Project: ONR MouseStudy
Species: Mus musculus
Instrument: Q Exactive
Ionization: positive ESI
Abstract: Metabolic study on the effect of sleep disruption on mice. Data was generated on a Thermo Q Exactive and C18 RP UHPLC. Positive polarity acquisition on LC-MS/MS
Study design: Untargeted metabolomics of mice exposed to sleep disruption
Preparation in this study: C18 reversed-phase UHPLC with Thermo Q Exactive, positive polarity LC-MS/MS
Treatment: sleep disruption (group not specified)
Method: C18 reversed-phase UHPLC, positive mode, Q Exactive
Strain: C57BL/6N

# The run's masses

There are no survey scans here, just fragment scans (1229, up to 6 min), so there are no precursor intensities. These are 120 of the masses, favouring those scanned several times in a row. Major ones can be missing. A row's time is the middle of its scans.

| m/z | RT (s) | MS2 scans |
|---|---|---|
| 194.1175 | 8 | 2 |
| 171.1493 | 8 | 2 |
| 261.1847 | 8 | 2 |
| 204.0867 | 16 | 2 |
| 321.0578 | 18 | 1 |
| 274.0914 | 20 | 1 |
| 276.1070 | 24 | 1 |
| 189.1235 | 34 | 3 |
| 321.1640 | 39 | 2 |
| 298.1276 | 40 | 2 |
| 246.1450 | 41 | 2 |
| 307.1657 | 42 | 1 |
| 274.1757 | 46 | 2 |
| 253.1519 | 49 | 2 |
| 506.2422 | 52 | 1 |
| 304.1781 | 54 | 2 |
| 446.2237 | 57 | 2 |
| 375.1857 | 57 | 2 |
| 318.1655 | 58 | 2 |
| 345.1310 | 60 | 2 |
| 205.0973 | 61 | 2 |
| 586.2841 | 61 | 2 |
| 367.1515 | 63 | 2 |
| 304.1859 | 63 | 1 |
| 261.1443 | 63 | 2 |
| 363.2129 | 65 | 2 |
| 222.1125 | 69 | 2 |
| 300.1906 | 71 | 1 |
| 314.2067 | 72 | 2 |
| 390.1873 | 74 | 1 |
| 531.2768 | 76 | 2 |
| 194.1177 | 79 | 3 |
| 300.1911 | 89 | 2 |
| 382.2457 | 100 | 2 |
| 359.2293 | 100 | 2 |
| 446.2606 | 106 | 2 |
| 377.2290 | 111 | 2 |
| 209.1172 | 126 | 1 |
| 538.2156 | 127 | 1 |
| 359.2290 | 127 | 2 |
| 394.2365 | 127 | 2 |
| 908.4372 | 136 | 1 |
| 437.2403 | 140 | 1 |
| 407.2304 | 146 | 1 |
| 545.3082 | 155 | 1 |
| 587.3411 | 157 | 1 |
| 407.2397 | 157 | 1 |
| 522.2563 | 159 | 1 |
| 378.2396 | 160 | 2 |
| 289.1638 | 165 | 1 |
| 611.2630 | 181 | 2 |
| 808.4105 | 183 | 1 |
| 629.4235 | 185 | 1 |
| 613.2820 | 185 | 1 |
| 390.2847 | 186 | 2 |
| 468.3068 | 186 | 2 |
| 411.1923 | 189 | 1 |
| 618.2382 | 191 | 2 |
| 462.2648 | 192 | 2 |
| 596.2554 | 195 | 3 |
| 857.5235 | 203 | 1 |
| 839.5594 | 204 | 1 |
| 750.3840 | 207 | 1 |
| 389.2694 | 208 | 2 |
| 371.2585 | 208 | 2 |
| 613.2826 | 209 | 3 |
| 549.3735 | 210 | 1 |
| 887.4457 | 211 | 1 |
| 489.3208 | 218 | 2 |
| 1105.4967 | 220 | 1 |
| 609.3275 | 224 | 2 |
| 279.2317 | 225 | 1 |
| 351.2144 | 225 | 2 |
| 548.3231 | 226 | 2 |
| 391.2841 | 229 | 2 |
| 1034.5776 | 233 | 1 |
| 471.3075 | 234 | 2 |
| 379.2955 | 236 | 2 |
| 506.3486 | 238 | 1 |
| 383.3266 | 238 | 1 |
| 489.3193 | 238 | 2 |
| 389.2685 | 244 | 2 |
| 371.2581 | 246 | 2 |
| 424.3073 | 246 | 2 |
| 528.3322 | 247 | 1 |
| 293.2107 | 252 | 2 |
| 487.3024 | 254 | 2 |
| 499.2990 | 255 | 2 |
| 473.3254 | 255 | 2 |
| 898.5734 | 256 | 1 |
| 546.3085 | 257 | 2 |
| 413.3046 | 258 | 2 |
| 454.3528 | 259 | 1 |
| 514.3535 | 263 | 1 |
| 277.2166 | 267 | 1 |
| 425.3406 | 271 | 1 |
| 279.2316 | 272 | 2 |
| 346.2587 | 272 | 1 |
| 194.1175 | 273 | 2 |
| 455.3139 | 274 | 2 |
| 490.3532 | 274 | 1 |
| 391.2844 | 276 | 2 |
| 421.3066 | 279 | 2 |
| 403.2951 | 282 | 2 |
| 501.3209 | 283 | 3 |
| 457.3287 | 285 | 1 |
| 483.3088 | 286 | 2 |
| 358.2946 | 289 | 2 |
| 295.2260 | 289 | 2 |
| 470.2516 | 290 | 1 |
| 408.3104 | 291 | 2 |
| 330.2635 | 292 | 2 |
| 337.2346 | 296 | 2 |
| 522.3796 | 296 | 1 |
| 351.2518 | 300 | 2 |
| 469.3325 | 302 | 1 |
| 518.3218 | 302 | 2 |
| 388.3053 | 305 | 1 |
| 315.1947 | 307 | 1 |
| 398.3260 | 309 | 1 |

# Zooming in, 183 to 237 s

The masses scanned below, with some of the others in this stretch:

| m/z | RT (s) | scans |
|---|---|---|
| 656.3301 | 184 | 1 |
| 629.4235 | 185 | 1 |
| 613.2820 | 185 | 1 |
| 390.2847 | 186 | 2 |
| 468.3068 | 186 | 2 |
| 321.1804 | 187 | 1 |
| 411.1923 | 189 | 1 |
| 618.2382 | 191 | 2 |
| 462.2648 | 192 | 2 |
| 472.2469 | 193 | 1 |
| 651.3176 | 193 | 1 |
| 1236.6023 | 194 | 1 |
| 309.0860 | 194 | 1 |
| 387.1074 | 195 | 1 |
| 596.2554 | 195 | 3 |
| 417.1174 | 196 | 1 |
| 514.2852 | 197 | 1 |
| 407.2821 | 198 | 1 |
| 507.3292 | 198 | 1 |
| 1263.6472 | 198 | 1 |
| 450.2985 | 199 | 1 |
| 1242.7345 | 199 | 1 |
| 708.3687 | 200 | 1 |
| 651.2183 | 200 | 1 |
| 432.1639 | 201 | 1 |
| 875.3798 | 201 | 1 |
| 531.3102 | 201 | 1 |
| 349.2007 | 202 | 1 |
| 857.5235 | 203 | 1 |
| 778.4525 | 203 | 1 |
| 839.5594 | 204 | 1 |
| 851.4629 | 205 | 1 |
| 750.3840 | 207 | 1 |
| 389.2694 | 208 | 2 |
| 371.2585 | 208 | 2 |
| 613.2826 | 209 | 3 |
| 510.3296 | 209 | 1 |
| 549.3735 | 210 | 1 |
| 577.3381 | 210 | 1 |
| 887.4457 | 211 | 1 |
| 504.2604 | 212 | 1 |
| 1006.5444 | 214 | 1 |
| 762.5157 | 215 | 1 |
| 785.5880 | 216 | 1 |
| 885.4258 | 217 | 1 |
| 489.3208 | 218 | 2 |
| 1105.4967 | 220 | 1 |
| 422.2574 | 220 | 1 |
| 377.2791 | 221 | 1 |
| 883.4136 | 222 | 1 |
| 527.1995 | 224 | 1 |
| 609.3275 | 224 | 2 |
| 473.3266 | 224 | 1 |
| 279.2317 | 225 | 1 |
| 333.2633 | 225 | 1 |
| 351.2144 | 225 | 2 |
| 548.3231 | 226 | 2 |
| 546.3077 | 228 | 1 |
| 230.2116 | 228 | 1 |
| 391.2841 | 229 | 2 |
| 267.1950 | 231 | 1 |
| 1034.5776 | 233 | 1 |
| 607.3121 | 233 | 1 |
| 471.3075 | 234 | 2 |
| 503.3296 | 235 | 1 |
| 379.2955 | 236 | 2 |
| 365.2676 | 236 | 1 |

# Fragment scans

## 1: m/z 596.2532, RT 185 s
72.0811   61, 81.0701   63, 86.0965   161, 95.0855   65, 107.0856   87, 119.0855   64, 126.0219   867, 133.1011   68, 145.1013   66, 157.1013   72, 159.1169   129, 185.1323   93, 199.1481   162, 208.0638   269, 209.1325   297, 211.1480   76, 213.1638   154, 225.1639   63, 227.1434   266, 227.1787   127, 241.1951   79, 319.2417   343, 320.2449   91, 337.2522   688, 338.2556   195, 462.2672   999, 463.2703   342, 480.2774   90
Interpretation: Tentatively 3-Sulfocholyltaurine, CC(CCC(=O)NCCS(=O)(=O)O)C1CCC2C3C(O)CC4CC(OS(=O)(=O)O)CCC4(C)C3CC(O)C12C or a related isomer (C26H45NO10S2, [M+H]+).
Candidates for C26H45NO10S2 [M+H]+, with the chance of each: 3-Sulfocholyltaurine, CC(CCC(=O)NCCS(=O)(=O)O)C1CCC2C3C(O)CC4CC(OS(=O)(=O)O)CCC4(C)C3CC(O)C12C, p=0.40; CC(CCC(=O)NCCS(=O)(=O)O)C1CCC2C3C(OS(=O)(=O)O)CC4CC(O)CCC4(C)C3CC(O)C12C, p=0.13; CC(CCC(=O)NCCS(=O)(=O)O)C1CCC2C3C(OS(=O)(=O)O)C(O)C4CC(O)CCC4(C)C3CCC12C, p=0.06; other, p=0.41
Peak formulas, by exact mass: 72.0811 = C4H10N+; 81.0701 = C6H9+; 86.0965 = C5H12N+; 95.0855 = C7H11+; 107.0856 = C8H11+; 119.0855 = C9H11+; 126.0219 = C2H8NO3S+; 133.1011 = C10H13+; 145.1013 = C11H13+; 157.1013 = C12H13+; 159.1169 = C12H15+; 185.1323 = C14H17+; 199.1481 = C15H19+; 208.0638 = C7H14NO4S+; 209.1325 = C16H17+; 211.1480 = C16H19+; 213.1638 = C16H21+; 225.1639 = C17H21+; 227.1434 = C16H19O+; 227.1787 = C17H23+; 241.1951 = C18H25+; 319.2417 = C24H31+; 337.2522 = C24H33O+; 462.2672 = C22H40NO9+

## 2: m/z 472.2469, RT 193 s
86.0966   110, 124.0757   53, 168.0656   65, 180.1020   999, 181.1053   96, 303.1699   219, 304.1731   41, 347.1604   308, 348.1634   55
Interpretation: Best ion formula, uncertain: C25H34N3O6+. The call may need more than this one scan.
Candidates for C25H33N3O6 [M+H]+, with the chance of each: O=C(C=Cc1ccc(O)c(O)c1)NCCCCNCCCNC(=O)CCc1ccc(O)c(O)c1, p=0.10; NCCCCN(CCCNC(=O)CCc1ccc(O)c(O)c1)C(=O)C=Cc1ccc(O)c(O)c1 (in silico), p=0.03; other, p=0.87
Peak formulas, by exact mass: 86.0966 = C5H12N+; 124.0757 = C7H10NO+; 168.0656 = C8H10NO3+; 180.1020 = C10H14NO2+; 303.1699 = C17H23N2O3+; 347.1604 = C18H23N2O5+

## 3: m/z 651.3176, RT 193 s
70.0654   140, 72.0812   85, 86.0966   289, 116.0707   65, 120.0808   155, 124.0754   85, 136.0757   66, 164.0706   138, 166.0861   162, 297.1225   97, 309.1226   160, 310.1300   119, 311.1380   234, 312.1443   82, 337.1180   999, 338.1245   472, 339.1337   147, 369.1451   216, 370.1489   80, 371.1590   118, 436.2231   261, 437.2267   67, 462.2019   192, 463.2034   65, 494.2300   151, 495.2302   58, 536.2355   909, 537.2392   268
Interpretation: By mass alone: 120.0808 C8H10N+, 116.0707 C5H10NO2+, 86.0966 C5H12N+, 72.0812 C4H10N+, 70.0654 C4H8N+.

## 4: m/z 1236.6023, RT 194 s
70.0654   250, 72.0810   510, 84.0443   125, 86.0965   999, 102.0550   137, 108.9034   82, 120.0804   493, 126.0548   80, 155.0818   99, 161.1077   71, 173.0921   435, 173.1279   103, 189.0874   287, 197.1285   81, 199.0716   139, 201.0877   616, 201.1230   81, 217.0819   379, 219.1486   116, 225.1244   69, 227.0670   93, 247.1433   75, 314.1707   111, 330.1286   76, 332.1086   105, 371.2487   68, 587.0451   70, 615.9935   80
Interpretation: By mass alone: 173.0921 C7H13N2O3+, 161.1077 C10H13N2+, 120.0804 C8H10N+, 102.0550 C4H8NO2+, 86.0965 C5H12N+, 84.0443 C4H6NO+, 72.0810 C4H10N+, 70.0654 C4H8N+.

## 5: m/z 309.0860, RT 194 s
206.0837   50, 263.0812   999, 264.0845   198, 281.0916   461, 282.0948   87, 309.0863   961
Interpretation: [M+H]+ of C17H12N2O4, probably Flazin, O=C(O)c1cc2c([nH]c3ccccc32)c(-c2ccc(CO)o2)n1.
Candidates for C17H12N2O4 [M+H]+, with the chance of each: Flazin, O=C(O)c1cc2c([nH]c3ccccc32)c(-c2ccc(CO)o2)n1, p=0.75; other, p=0.25
Peak formulas, by exact mass: 263.0812 = C16H11N2O2+ (CH2O2 lost); 281.0916 = C16H13N2O3+ (CO lost); 309.0863 = precursor

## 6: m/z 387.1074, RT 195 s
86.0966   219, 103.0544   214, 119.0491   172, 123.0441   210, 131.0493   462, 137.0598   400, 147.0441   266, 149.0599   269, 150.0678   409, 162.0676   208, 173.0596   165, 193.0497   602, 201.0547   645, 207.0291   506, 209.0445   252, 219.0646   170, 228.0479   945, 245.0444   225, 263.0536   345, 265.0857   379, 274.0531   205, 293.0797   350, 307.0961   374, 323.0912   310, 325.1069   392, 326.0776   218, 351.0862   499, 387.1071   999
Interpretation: Mass differences fit 2 H2O to 351.0862, CH2O2 + H2O to 323.0912. By mass alone: 103.0544 C8H7+, 86.0966 C5H12N+.

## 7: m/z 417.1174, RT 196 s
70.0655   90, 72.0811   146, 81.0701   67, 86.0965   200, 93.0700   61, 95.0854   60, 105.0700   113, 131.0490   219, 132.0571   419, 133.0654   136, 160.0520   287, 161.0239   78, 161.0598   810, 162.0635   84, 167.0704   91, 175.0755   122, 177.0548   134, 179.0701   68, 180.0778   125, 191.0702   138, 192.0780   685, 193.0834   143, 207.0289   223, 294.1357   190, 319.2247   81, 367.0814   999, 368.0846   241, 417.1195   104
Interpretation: Ranked ion formulas (unconfirmed): C20H19F2N4O2S+, score 0.84. The first would be C20H18F2N4O2S as [M+H]+. Assuming C20H19F2N4O2S+: fragment formulas: 367.0814 C19H13F2N4S+, 207.0289 C8H9F2O2S+, 191.0702 C9H13F2S+, 179.0701 C8H13F2S+, 177.0548 C8H11F2S+, 175.0755 C11H11O2+, 161.0598 C10H9O2+, 161.0239 C7H7F2S+, 160.0520 C5H7FN3O2+, 132.0571 C4H7FN3O+, 131.0490 C9H7O+, 105.0700 C8H9+, 95.0854 C7H11+, 93.0700 C7H9+, 86.0965 C5H12N+, 81.0701 C6H9+, 72.0811 C4H10N+, 70.0655 C4H8N+.

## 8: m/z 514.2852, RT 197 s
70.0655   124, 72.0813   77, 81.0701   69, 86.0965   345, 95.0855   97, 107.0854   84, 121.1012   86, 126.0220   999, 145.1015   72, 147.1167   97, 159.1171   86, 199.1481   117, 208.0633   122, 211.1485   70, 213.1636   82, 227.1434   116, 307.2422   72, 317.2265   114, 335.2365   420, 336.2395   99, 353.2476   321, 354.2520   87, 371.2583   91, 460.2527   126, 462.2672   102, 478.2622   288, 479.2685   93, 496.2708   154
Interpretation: Likely formula C26H43NO7S ([M+H]+, ion C26H44NO7S+).
Candidates for C26H43NO7S [M+H]+, with the chance of each: 7-oxo-taurodeoxycholate, CC(CCC(=O)NCCS(=O)(=O)O)C1CCC2C3C(=O)CC4CC(O)CCC4(C)C3CC(O)C12C, p=0.11; CC(CCC(=O)NCCS(=O)(=O)O)C1CCC2C3C(=O)C(O)C4CC(O)CCC4(C)C3CCC12C (in silico), p=0.06; other, p=0.83
Peak formulas, by exact mass: 70.0655 = C4H8N+; 72.0813 = C4H10N+; 81.0701 = C6H9+; 86.0965 = C5H12N+; 95.0855 = C7H11+; 107.0854 = C8H11+; 121.1012 = C9H13+; 126.0220 = C2H8NO3S+; 145.1015 = C11H13+; 147.1167 = C11H15+; 159.1171 = C12H15+; 199.1481 = C15H19+; 208.0633 = C7H14NO4S+; 211.1485 = C16H19+; 213.1636 = C16H21+; 227.1434 = C16H19O+; 307.2422 = C23H31+; 317.2265 = C24H29+; 335.2365 = C24H31O+; 353.2476 = C24H33O2+; 371.2583 = C24H35O3+; 460.2527 = C26H38NO4S+ (3 H2O lost); 478.2622 = C26H40NO5S+ (2 H2O lost); 496.2708 = C26H42NO6S+ (H2O lost)

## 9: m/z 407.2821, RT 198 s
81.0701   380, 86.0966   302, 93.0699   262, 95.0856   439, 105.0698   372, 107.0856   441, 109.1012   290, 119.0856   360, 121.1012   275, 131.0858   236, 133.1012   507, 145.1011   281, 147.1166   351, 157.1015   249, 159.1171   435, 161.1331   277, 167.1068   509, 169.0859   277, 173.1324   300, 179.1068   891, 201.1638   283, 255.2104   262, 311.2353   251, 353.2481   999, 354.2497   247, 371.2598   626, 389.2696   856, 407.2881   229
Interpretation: Ranked ion formulas (unconfirmed): C23H40N2O2P+, score 0.14. Mass differences fit 2 H2O to 371.2598. By mass alone: 173.1324 C13H17+, 161.1331 C12H17+, 159.1171 C12H15+, 157.1015 C12H13+, 147.1166 C11H15+, 145.1011 C11H13+, 133.1012 C10H13+, 131.0858 C10H11+, 121.1012 C9H13+, 119.0856 C9H11+, 109.1012 C8H13+, 107.0856 C8H11+, 105.0698 C8H9+, 95.0856 C7H11+, 93.0699 C7H9+, 86.0966 C5H12N+, 81.0701 C6H9+.

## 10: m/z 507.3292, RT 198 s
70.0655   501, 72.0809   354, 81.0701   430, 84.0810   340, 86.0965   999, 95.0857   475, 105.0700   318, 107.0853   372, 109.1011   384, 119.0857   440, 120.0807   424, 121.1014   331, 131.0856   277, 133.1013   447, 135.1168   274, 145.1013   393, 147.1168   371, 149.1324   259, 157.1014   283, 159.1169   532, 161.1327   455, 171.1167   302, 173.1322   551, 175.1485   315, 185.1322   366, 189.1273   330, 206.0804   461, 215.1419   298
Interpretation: Ranked ion formulas (unconfirmed): C24H47N2O9+, score 0.10. By mass alone: 173.1322 C13H17+, 171.1167 C13H15+, 161.1327 C12H17+, 159.1169 C12H15+, 157.1014 C12H13+, 149.1324 C11H17+, 147.1168 C11H15+, 145.1013 C11H13+, 135.1168 C10H15+, 133.1013 C10H13+, 131.0856 C10H11+, 121.1014 C9H13+, 120.0807 C8H10N+, 119.0857 C9H11+, 109.1011 C8H13+, 107.0853 C8H11+, 105.0700 C8H9+, 95.0857 C7H11+, 86.0965 C5H12N+, 84.0810 C5H10N+, 81.0701 C6H9+, 72.0809 C4H10N+, 70.0655 C4H8N+.

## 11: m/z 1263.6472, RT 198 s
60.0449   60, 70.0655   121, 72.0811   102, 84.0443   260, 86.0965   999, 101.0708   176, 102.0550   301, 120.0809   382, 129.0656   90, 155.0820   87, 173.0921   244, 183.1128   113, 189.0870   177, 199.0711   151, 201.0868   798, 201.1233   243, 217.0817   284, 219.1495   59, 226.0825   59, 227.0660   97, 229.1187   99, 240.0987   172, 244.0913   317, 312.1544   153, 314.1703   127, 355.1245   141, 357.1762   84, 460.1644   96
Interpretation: By mass alone: 173.0921 C7H13N2O3+, 129.0656 C5H9N2O2+, 120.0809 C8H10N+, 102.0550 C4H8NO2+, 101.0708 C4H9N2O+, 86.0965 C5H12N+, 84.0443 C4H6NO+, 72.0811 C4H10N+, 70.0655 C4H8N+, 60.0449 C2H6NO+.

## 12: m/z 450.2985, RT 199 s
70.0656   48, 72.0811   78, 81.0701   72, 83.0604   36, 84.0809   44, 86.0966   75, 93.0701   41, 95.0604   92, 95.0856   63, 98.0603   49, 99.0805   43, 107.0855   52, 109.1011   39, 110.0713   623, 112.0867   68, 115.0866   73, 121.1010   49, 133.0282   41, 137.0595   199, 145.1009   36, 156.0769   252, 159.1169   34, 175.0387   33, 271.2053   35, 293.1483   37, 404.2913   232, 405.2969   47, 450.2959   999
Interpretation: Best ion formula, uncertain: C24H40N3O5+.
Peak formulas, by exact mass: 70.0656 = C4H8N+; 72.0811 = C4H10N+; 81.0701 = C6H9+; 83.0604 = C4H7N2+; 84.0809 = C5H10N+; 86.0966 = C5H12N+; 93.0701 = C7H9+; 95.0604 = C5H7N2+; 95.0856 = C7H11+; 98.0603 = C5H8NO+; 99.0805 = C6H11O+; 107.0855 = C8H11+; 109.1011 = C8H13+; 110.0713 = C5H8N3+; 112.0867 = C5H10N3+; 115.0866 = C5H11N2O+; 121.1010 = C9H13+; 133.0282 = C8H5O2+; 137.0595 = C8H9O2+; 145.1009 = C11H13+; 156.0769 = C6H10N3O2+; 159.1169 = C12H15+; 175.0387 = C10H7O3+; 271.2053 = C19H27O+; 293.1483 = C15H21N2O4+; 404.2913 = C23H38N3O3+ (CH2O2 lost); 450.2959 = precursor

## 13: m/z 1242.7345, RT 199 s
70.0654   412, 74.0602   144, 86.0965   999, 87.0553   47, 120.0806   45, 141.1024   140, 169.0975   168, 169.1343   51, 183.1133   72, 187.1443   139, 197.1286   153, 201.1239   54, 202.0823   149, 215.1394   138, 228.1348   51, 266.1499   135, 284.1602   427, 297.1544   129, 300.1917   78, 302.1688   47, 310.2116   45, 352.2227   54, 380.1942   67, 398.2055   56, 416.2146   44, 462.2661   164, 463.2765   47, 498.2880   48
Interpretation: By mass alone: 169.1343 C9H17N2O+, 86.0965 C5H12N+, 74.0602 C3H8NO+, 70.0654 C4H8N+.

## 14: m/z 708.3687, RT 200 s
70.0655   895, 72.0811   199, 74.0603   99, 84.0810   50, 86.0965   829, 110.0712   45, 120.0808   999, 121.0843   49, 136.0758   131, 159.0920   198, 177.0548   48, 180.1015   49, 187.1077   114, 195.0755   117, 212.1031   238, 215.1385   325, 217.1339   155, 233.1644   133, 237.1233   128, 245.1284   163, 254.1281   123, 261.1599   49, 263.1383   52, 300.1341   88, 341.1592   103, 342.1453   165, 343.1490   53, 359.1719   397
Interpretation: By mass alone: 159.0920 C10H11N2+, 120.0808 C8H10N+, 86.0965 C5H12N+, 74.0603 C3H8NO+, 72.0811 C4H10N+, 70.0655 C4H8N+.

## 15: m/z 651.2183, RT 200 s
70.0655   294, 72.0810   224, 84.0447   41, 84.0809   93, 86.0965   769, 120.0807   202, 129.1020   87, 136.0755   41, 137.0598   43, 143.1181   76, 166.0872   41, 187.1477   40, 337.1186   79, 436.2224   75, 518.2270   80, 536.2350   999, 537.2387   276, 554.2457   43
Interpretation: By mass alone: 120.0807 C8H10N+, 86.0965 C5H12N+, 84.0809 C5H10N+, 72.0810 C4H10N+, 70.0655 C4H8N+.

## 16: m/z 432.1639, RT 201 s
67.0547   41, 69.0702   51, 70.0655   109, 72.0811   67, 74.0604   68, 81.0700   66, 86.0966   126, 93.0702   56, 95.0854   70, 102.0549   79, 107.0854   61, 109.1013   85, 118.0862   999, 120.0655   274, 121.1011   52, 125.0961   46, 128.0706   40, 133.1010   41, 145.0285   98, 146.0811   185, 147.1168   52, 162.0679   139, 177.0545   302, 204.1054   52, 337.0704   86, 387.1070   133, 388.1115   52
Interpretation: The ion is C22H26NO8+. This scan alone may not settle the call.
Peak formulas, by exact mass: 67.0547 = C5H7+; 69.0702 = C5H9+; 81.0700 = C6H9+; 93.0702 = C7H9+; 95.0854 = C7H11+; 107.0854 = C8H11+; 109.1013 = C8H13+; 121.1011 = C9H13+; 125.0961 = C8H13O+; 133.1010 = C10H13+; 145.0285 = C9H5O2+; 147.1168 = C11H15+; 162.0679 = C10H10O2+•; 177.0545 = C10H9O3+; 337.0704 = C19H13O6+; 387.1070 = C20H19O8+ (C2H7N lost)

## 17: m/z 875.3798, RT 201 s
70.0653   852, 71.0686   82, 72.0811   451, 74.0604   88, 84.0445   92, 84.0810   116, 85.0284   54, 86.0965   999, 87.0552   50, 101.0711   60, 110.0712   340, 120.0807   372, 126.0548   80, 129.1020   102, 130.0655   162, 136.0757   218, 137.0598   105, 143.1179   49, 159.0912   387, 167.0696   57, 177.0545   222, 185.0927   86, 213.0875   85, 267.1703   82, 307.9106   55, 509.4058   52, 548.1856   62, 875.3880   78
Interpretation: By mass alone: 159.0912 C10H11N2+, 130.0655 C9H8N+, 120.0807 C8H10N+, 101.0711 C4H9N2O+, 87.0552 C3H7N2O+, 86.0965 C5H12N+, 85.0284 C4H5O2+, 84.0810 C5H10N+, 84.0445 C4H6NO+, 74.0604 C3H8NO+, 72.0811 C4H10N+, 70.0653 C4H8N+.

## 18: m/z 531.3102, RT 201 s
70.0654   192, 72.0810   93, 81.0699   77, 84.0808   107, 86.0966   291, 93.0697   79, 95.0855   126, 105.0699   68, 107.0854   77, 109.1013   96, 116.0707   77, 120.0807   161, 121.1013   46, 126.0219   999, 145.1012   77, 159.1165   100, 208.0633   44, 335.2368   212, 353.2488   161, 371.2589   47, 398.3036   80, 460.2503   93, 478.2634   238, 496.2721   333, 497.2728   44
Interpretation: Elutes with scan 8, and together they fit one molecule, C26H43NO7S, as [M+H]+ there and [M+NH4]+ here. The ion is then C26H47N2O7S+.
Candidates for C26H43NO7S [M+NH4]+, with the chance of each: CC(CCC(=O)NCCS(=O)(=O)O)C1CCC2C3C(=O)C(O)C4CC(O)CCC4(C)C3CCC12C (in silico), p=0.14; other, p=0.86
Peak formulas, by exact mass: 70.0654 = C4H8N+; 72.0810 = C4H10N+; 81.0699 = C6H9+; 84.0808 = C5H10N+; 86.0966 = C5H12N+; 93.0697 = C7H9+; 95.0855 = C7H11+; 105.0699 = C8H9+; 107.0854 = C8H11+; 109.1013 = C8H13+; 116.0707 = C5H10NO2+; 120.0807 = C8H10N+; 121.1013 = C9H13+; 126.0219 = C2H8NO3S+; 145.1012 = C11H13+; 159.1165 = C12H15+; 208.0633 = C7H14NO4S+; 371.2589 = C24H35O3+; 460.2503 = C26H38NO4S+; 478.2634 = C26H40NO5S+ (2 H2O + NH3 lost); 496.2721 = C26H42NO6S+ (H2O + NH3 lost)

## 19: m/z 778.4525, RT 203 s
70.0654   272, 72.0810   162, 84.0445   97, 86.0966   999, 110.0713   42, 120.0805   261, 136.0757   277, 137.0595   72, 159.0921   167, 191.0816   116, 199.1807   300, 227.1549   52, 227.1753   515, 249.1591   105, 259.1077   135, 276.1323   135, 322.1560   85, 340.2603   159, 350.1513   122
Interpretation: By mass alone: 120.0805 C8H10N+, 86.0966 C5H12N+, 84.0445 C4H6NO+, 72.0810 C4H10N+, 70.0654 C4H8N+.

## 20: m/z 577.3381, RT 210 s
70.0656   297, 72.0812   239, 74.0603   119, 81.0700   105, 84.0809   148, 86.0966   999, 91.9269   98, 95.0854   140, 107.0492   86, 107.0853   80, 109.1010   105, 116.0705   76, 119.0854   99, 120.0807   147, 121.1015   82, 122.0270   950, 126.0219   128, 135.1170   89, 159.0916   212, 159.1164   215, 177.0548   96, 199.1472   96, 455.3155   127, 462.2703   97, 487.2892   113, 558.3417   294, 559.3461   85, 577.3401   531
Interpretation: By mass alone: 159.1164 C12H15+, 159.0916 C10H11N2+, 135.1170 C10H15+, 121.1015 C9H13+, 120.0807 C8H10N+, 119.0854 C9H11+, 116.0705 C5H10NO2+, 109.1010 C8H13+, 107.0853 C8H11+, 95.0854 C7H11+, 86.0966 C5H12N+, 84.0809 C5H10N+, 81.0700 C6H9+, 74.0603 C3H8NO+, 72.0812 C4H10N+, 70.0656 C4H8N+.

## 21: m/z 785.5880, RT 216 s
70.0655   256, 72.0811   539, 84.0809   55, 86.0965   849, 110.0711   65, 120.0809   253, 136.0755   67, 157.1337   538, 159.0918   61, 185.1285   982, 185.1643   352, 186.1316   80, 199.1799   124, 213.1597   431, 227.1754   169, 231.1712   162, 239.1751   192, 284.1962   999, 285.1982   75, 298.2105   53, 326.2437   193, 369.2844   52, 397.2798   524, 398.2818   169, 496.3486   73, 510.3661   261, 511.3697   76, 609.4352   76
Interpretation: By mass alone: 159.0918 C10H11N2+, 120.0809 C8H10N+, 110.0711 C5H8N3+, 86.0965 C5H12N+, 84.0809 C5H10N+, 72.0811 C4H10N+, 70.0655 C4H8N+.

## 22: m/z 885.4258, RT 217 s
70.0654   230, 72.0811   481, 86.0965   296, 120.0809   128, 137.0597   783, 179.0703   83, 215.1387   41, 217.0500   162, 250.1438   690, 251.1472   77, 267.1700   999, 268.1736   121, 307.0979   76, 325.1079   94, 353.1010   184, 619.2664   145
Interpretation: By mass alone: 120.0809 C8H10N+, 86.0965 C5H12N+, 72.0811 C4H10N+, 70.0654 C4H8N+.

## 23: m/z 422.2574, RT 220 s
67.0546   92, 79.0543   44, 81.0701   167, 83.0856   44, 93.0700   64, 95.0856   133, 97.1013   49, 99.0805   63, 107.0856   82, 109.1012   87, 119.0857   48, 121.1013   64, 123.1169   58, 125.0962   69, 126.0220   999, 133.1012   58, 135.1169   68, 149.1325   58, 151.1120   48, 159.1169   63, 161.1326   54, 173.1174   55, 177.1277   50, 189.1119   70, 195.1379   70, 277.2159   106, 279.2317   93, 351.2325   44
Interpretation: A weak lead: FA 18:1;O2 amide of taurine, C20H39NO6S, [M+H]+.
Peak formulas, by exact mass: 67.0546 = C5H7+; 79.0543 = C6H7+; 81.0701 = C6H9+; 83.0856 = C6H11+; 93.0700 = C7H9+; 95.0856 = C7H11+; 97.1013 = C7H13+; 99.0805 = C6H11O+; 107.0856 = C8H11+; 109.1012 = C8H13+; 119.0857 = C9H11+; 121.1013 = C9H13+; 123.1169 = C9H15+; 125.0962 = C8H13O+; 126.0220 = C2H8NO3S+; 133.1012 = C10H13+; 135.1169 = C10H15+; 149.1325 = C11H17+; 151.1120 = C10H15O+; 159.1169 = C12H15+; 161.1326 = C12H17+; 173.1174 = C9H17O3+; 177.1277 = C12H17O+; 189.1119 = C9H17O4+; 195.1379 = C12H19O2+; 277.2159 = C18H29O2+; 279.2317 = C18H31O2+

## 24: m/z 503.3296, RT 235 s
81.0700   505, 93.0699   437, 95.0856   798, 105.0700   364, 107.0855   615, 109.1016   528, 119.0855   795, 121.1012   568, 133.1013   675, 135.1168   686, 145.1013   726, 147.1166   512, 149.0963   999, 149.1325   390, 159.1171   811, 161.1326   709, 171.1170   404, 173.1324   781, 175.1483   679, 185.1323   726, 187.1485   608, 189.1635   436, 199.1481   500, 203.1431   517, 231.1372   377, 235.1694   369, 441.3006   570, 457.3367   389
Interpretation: Ranked ion formulas (unconfirmed): C37H43O+, score 0.10. By mass alone: 173.1324 C13H17+, 171.1170 C13H15+, 161.1326 C12H17+, 159.1171 C12H15+, 149.1325 C11H17+, 149.0963 C10H13O+, 147.1166 C11H15+, 145.1013 C11H13+, 135.1168 C10H15+, 133.1013 C10H13+, 121.1012 C9H13+, 119.0855 C9H11+, 109.1016 C8H13+, 107.0855 C8H11+, 105.0700 C8H9+, 95.0856 C7H11+, 93.0699 C7H9+, 81.0700 C6H9+.

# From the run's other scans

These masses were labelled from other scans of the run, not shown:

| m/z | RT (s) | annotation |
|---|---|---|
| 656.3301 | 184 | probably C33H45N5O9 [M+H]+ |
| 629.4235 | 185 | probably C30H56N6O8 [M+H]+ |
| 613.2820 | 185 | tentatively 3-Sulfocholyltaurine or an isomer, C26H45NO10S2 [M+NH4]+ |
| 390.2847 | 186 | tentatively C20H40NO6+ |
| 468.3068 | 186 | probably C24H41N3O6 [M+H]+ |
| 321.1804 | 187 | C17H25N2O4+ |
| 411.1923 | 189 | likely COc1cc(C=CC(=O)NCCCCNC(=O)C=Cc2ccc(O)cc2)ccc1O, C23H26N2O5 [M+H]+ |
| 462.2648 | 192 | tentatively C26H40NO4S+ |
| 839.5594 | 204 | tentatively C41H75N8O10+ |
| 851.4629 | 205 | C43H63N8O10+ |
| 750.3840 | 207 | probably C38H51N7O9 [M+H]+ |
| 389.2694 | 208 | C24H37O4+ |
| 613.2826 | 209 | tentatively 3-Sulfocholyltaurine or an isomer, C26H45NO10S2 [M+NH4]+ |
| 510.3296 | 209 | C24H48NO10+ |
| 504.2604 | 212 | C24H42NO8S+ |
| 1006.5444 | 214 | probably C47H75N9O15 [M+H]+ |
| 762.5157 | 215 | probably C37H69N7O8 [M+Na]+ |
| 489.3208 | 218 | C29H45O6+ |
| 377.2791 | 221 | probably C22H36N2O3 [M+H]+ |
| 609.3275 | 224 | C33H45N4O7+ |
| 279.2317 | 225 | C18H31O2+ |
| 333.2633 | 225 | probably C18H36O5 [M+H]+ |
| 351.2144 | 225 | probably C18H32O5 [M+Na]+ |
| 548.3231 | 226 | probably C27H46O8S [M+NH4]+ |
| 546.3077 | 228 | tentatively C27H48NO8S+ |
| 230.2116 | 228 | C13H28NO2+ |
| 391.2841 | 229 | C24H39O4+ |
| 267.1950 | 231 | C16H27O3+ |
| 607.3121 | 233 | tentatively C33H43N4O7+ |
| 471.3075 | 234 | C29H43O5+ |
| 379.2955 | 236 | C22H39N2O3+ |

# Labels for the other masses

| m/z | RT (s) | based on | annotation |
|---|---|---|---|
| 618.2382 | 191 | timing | probably [M+Na]+ of the molecule that gives 596.2554 (tentatively 3-Sulfocholyltaurine or an isomer) |
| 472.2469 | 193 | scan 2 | tentatively C25H34N3O6+ |
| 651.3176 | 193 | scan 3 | no label |
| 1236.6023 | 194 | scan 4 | no label |
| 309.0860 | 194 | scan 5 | likely Flazin, C17H12N2O4 [M+H]+ |
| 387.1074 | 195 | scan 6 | no label |
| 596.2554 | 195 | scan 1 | tentatively 3-Sulfocholyltaurine or an isomer, C26H45NO10S2 [M+H]+ |
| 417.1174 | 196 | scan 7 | no label |
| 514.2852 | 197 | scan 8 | probably C26H43NO7S [M+H]+ |
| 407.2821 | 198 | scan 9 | no label |
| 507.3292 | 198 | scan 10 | no label |
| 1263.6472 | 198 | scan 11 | no label |
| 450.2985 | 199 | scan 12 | tentatively C24H40N3O5+ |
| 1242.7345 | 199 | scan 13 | no label |
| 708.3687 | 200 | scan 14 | no label |
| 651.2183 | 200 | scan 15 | no label |
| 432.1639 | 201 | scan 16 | probably C22H26NO8+ |
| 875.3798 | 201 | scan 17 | no label |
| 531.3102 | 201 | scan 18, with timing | probably [M+NH4]+ of the molecule that gives 514.2852 (C26H43NO7S) |
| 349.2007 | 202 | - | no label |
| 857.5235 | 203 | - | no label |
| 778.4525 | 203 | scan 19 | no label |
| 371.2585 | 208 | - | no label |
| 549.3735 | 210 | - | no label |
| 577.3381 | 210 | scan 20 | no label |
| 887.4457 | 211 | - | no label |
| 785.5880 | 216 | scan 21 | no label |
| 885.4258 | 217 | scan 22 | no label |
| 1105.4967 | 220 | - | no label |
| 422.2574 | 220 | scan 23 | tentatively FA 18:1;O2 amide of taurine, C20H39NO6S [M+H]+ |
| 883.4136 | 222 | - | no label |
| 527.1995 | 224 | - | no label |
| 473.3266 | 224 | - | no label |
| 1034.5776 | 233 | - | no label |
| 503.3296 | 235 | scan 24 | no label |
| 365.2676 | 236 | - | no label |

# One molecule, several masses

- At 195 s, 2 masses probably come from one molecule, tentatively 3-Sulfocholyltaurine or an isomer (C26H45NO10S2): 596.2554 [M+H]+ and 618.2382 [M+Na]+.
- At 197 s, 2 masses probably come from one molecule, C26H43NO7S: 514.2852 [M+H]+ and 531.3102 [M+NH4]+.